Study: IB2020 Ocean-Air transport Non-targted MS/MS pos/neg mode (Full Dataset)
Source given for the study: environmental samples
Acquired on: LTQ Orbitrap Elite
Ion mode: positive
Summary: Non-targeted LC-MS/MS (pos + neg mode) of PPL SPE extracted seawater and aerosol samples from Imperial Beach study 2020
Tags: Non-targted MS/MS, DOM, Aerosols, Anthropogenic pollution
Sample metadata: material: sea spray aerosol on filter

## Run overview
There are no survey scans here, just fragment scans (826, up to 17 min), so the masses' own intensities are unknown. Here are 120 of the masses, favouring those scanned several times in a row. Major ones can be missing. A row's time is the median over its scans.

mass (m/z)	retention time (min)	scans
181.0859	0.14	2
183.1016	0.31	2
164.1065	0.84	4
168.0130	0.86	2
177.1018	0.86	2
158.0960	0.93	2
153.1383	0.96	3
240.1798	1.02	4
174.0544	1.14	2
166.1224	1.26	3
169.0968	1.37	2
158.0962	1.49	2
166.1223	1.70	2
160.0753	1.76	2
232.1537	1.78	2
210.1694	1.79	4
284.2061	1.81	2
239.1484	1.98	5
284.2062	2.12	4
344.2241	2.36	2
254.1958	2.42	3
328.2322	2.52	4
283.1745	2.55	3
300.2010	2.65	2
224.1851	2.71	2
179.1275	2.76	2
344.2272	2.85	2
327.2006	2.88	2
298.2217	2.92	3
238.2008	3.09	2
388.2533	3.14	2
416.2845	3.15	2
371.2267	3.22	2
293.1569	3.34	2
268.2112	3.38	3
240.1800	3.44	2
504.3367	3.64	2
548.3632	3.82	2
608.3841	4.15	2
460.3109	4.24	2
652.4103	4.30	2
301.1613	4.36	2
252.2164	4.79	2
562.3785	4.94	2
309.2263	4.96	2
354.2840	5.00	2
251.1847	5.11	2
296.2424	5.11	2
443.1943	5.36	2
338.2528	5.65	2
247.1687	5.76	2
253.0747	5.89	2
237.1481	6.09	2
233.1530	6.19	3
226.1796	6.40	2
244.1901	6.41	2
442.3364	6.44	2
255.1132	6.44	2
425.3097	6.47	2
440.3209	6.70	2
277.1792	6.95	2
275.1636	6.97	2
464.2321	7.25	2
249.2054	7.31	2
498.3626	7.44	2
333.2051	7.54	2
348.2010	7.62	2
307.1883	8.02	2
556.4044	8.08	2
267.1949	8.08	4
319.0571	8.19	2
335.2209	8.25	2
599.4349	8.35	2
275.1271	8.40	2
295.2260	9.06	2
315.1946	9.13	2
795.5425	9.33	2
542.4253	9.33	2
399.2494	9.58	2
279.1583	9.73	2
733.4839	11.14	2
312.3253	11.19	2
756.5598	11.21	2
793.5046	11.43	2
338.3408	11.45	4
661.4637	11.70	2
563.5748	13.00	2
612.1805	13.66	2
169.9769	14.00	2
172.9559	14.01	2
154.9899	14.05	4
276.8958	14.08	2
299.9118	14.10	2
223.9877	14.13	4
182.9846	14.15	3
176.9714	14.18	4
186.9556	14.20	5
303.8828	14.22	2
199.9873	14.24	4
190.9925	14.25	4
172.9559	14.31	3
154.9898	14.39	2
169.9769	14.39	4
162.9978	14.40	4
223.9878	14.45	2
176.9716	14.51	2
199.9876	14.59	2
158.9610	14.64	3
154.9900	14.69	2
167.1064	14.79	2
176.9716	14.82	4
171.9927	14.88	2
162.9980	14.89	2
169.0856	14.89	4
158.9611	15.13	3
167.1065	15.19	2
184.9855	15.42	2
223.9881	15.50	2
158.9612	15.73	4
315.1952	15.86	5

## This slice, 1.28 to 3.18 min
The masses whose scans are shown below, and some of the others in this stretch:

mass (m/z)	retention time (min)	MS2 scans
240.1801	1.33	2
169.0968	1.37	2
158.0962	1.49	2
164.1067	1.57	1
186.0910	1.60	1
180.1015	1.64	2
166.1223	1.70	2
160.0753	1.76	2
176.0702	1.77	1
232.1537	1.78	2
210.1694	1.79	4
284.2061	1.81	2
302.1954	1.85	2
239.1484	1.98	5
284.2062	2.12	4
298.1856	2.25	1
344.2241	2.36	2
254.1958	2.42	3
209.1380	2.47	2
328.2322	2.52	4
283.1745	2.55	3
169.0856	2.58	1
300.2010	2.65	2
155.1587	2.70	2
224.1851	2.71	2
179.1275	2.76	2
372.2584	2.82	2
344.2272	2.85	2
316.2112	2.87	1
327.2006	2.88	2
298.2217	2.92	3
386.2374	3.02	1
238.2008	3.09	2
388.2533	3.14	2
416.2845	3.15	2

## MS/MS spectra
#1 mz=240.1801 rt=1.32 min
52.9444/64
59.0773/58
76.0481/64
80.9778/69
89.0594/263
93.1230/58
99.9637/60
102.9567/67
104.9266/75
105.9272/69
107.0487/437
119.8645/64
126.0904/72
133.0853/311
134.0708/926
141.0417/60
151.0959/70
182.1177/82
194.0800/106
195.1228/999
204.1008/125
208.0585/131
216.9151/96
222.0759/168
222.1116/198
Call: Ion formula C10H26NO5+; adduct and structure open. This scan alone may not settle the call.

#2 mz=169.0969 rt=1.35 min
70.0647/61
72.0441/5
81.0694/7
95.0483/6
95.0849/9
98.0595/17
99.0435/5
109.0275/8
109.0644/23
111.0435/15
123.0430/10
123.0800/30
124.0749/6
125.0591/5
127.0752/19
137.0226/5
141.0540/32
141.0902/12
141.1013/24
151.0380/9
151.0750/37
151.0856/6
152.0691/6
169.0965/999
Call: C8H13N2O2+; most likely C8H12N2O2 as [M+H]+. No structure assigned.
Assigned peaks: 70.0647: C4H8N+ (C4H5NO2 lost) | 72.0441: C3H6NO+ (C5H7NO lost) | 81.0694: C6H9+ (C2H4N2O2 lost) | 95.0483: C6H7O+ (C2H6N2O lost) | 95.0849: C7H11+ (CH2N2O2 lost) | 98.0595: C5H8NO+ (C3H5NO lost) | 99.0435: C5H7O2+ (C3H6N2 lost) | 109.0275: C6H5O2+ (C2H8N2 lost) | 109.0644: C7H9O+ (CH4N2O lost) | 111.0435: C6H7O2+ (C2H6N2 lost) | 123.0430: C7H7O2+ (CH6N2 lost) | 124.0749: C7H10NO+ (CH3NO lost) | 125.0591: C7H9O2+ (CH4N2 lost) | 127.0752: C7H11O2+ (CH2N2 lost) | 141.1013: C7H13N2O+ (CO lost) | 151.0856: C8H11N2O+ (H2O lost) | 169.0965: C8H13N2O2+ (precursor)
Structure candidates for C8H12N2O2 [M+H]+, most likely first: Cyclo(-Ala-Pro), CC1N=C(O)C2CCCN2C1=O, p=47% | none of these, p=53%

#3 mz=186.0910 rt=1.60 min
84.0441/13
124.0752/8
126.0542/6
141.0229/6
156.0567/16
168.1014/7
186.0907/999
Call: C12H12NO+; most likely C12H11NO as [M+H]+. No structure assigned.
Assigned peaks: 84.0441: C4H6NO+ | 156.0567: C11H8O+• | 186.0907: C12H12NO+ (precursor)
Structure candidates for C12H11NO [M+H]+, most likely first: 7,9a-dihydro-4H-pyrano[3,2-g]quinoline, C1=COC2=CC3N=CCC=C3C=C2C1, p=12% | Pirfenidone, Cc1ccc(=O)n(-c2ccccc2)c1, p=3% | none of these, p=85%

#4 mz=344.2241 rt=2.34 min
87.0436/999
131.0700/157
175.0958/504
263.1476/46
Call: By mass alone: 131.0700 C6H11O3+, 87.0436 C4H7O2+. No formula scored well. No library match.

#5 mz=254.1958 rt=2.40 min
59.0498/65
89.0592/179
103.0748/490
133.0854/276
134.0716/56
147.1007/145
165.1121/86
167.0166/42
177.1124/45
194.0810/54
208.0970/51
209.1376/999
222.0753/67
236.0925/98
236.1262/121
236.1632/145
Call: C11H28NO5+; most likely C11H24O5 as [M+NH4]+. No structure assigned. Likely class: Organooxygen compounds.
Assigned peaks: 59.0498: C3H7O+ | 89.0592: C4H9O2+ | 103.0748: C5H11O2+ | 133.0854: C6H13O3+ | 165.1121: C7H17O4+ (C4H11NO lost) | 177.1124: C8H17O4+ | 209.1376: C9H21O5+ (C2H7N lost)
Structure candidates for C11H24O5 [M+NH4]+, most likely first: 1-[2-[2-(2-ethoxyethoxy)ethoxy]ethoxy]-2-methoxyethane, CCOCCOCCOCCOCCOC, p=15% | none of these, p=85%

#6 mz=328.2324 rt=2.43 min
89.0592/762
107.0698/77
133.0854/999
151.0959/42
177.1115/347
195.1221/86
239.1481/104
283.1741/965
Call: Tentatively CCOCCOCCOCCOCCOCCOCCO (C14H30O7, [M+NH4]+).
Assigned peaks: 89.0592: C4H9O2+ | 107.0698: C4H11O3+ | 133.0854: C6H13O3+ | 151.0959: C6H15O4+ | 177.1115: C8H17O4+ | 195.1221: C8H19O5+ | 239.1481: C10H23O6+ (C4H11NO lost) | 283.1741: C12H27O7+ (C2H7N lost)
Structure candidates for C14H30O7 [M+NH4]+, most likely first: CCOCCOCCOCCOCCOCCOCCO, p=63% | none of these, p=37%

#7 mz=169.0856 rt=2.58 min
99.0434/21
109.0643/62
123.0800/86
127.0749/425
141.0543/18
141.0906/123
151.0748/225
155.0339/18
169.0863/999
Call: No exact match. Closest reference: a known compound, O=C1CCc2ccc(O)cc2O1 ([M+H]+ 165.0546), shifted by +4.0313 (+H4). (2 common, 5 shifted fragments) That gives C9H12O3 ([M+H]+). Treat the relationship as a lead only.
Assigned peaks: 123.0800: C8H11O+ (CH2O2 lost) | 127.0749: C7H11O2+ (C2H2O lost) | 141.0906: C8H13O2+ (CO lost) | 151.0748: C9H11O2+ (H2O lost) | 169.0863: C9H13O3+ (precursor)

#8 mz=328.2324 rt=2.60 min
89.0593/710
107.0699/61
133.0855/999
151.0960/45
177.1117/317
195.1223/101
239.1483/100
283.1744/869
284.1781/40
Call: Tentatively CCOCCOCCOCCOCCOCCOCCO (C14H30O7, [M+NH4]+). Likely class: Organooxygen compounds.
Assigned peaks: 89.0593: C4H9O2+ | 107.0699: C4H11O3+ | 133.0855: C6H13O3+ | 151.0960: C6H15O4+ | 177.1117: C8H17O4+ | 195.1223: C8H19O5+ | 239.1483: C10H23O6+ (C4H11NO lost) | 283.1744: C12H27O7+ (C2H7N lost)
Structure candidates for C14H30O7 [M+NH4]+, most likely first: CCOCCOCCOCCOCCOCCOCCO, p=63% | none of these, p=37%

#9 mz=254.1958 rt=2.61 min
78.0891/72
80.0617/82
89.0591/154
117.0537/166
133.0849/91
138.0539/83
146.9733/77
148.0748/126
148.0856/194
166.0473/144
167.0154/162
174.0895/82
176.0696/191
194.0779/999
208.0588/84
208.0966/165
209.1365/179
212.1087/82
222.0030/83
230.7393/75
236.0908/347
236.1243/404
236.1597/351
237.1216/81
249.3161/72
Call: Ion formula probably C11H28NO5+. This scan alone may not settle the call.

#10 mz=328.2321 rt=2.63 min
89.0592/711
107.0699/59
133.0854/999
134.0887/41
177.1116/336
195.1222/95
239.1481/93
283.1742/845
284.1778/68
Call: Tentatively CCOCCOCCOCCOCCOCCOCCO (C14H30O7, [M+NH4]+). Likely class: Organooxygen compounds.
Assigned peaks: 89.0592: C4H9O2+ | 107.0699: C4H11O3+ | 133.0854: C6H13O3+ | 177.1116: C8H17O4+ | 195.1222: C8H19O5+ | 239.1481: C10H23O6+ (C4H11NO lost) | 283.1742: C12H27O7+ (C2H7N lost)
Structure candidates for C14H30O7 [M+NH4]+, most likely first: CCOCCOCCOCCOCCOCCOCCO, p=63% | none of these, p=37%

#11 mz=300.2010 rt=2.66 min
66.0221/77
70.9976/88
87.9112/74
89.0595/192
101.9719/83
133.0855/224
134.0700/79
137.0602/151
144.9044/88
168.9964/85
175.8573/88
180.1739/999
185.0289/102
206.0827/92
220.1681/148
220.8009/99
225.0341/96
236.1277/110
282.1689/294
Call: Ion formula probably C12H30NO7+. This scan alone may not settle the call.

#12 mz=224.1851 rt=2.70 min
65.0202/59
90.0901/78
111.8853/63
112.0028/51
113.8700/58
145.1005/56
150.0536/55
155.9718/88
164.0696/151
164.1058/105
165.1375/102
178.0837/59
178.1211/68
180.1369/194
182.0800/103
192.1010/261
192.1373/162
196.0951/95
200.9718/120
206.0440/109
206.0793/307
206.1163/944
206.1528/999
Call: No formula scored well. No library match.

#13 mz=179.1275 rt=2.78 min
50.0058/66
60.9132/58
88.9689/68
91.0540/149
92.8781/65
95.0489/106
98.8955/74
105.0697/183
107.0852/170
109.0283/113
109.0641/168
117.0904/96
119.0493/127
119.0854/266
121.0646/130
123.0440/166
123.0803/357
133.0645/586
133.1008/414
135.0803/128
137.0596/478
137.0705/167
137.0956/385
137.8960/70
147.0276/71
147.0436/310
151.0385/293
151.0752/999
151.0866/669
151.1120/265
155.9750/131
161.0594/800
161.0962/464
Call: Ion formula C8H19O4+; adduct and structure open. This scan alone may not settle the call.

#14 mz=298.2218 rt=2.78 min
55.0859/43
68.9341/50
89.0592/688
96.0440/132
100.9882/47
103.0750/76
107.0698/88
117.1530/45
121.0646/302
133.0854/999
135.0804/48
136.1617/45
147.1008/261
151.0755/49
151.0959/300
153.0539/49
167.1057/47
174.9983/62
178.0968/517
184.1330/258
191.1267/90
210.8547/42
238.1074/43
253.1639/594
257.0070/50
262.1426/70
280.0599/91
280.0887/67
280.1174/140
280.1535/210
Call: Ion formula probably C13H32NO6+. This scan alone may not settle the call.
Assigned peaks: 89.0592: C4H9O2+ | 103.0750: C5H11O2+ | 107.0698: C4H11O3+ | 121.0646: C8H9O+ | 133.0854: C6H13O3+ | 135.0804: C9H11O+ | 147.1008: C7H15O3+ | 151.0755: C9H11O2+ | 151.0959: C6H15O4+ | 167.1057: C10H15O2+ | 184.1330: C10H18NO2+ | 253.1639: C11H25O6+ (C2H7N lost)

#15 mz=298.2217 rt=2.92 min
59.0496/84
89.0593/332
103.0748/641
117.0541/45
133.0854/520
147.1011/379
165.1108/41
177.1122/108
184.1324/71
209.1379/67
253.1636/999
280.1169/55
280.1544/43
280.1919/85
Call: C13H32NO6+; most likely C13H28O6 as [M+NH4]+. No structure assigned. Likely class: Organooxygen compounds.
Assigned peaks: 59.0496: C3H7O+ | 89.0593: C4H9O2+ | 103.0748: C5H11O2+ | 117.0541: C5H9O3+ | 133.0854: C6H13O3+ | 147.1011: C7H15O3+ | 165.1108: C7H17O4+ | 184.1324: C10H18NO2+ | 209.1379: C9H21O5+ (C4H11NO lost) | 253.1636: C11H25O6+ (C2H7N lost)

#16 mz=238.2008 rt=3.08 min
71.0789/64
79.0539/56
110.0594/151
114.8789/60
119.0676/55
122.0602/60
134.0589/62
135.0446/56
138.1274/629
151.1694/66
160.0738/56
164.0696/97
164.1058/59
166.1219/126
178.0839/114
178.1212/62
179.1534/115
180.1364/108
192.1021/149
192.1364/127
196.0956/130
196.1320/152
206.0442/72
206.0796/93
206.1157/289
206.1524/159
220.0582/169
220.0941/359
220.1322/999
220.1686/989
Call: No formula scored well. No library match.

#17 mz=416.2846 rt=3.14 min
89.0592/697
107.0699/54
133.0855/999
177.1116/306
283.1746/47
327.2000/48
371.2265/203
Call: C18H42NO9+; most likely C18H38O9 as [M+NH4]+. No structure assigned. Likely class: Organooxygen compounds.
Assigned peaks: 89.0592: C4H9O2+ | 107.0699: C4H11O3+ | 133.0855: C6H13O3+ | 177.1116: C8H17O4+ | 283.1746: C12H27O7+ | 327.2000: C14H31O8+ (C4H11NO lost) | 371.2265: C16H35O9+ (C2H7N lost)
Structure candidates for C18H38O9 [M+NH4]+, most likely first: 3,6,9,12,15,18,21,24-octaoxahexacosan-1-ol, CCOCCOCCOCCOCCOCCOCCOCCOCCO, p=41% | none of these, p=59%

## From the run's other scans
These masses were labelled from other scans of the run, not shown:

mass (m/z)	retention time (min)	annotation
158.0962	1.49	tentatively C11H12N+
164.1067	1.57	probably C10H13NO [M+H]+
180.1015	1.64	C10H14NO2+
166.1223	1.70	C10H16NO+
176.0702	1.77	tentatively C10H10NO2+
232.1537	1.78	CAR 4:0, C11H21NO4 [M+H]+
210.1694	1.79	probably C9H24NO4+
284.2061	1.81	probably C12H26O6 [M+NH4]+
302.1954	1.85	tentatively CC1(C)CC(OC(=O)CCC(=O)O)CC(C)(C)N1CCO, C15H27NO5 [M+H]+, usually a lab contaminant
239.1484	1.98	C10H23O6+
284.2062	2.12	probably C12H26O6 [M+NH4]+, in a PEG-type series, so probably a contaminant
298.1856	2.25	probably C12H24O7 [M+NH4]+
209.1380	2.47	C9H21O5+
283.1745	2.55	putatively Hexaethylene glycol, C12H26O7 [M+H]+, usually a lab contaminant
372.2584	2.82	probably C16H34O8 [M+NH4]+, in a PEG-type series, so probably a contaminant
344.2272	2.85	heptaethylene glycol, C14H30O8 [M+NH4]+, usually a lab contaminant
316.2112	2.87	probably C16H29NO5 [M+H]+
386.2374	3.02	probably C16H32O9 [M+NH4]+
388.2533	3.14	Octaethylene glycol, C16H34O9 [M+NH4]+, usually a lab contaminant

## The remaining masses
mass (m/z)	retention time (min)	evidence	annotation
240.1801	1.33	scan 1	probably C10H26NO5+
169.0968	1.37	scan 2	probably C8H12N2O2 [M+H]+
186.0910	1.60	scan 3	probably C12H11NO [M+H]+
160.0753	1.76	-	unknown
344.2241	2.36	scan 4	unknown
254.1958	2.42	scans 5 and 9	probably C11H24O5 [M+NH4]+, in a PEG-type series, so probably a contaminant
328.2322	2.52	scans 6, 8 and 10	tentatively CCOCCOCCOCCOCCOCCOCCO, C14H30O7 [M+NH4]+, usually a lab contaminant
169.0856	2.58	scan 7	probably C9H12O3 [M+H]+
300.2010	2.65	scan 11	tentatively C12H30NO7+
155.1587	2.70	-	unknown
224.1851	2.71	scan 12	unknown
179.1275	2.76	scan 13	probably C8H19O4+
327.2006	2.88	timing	probably [M+H]+ of the molecule that gives 344.2272 (heptaethylene glycol), usually a lab contaminant
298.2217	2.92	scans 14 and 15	probably C13H28O6 [M+NH4]+, in a PEG-type series, so probably a contaminant
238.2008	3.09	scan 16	unknown
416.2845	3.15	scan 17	probably C18H38O9 [M+NH4]+, in a PEG-type series, so probably a contaminant

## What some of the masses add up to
- At 2.85 min, 2 masses probably come from one molecule, heptaethylene glycol (C14H30O8), usually a lab contaminant: 344.2272 [M+NH4]+ and 327.2006 [M+H]+.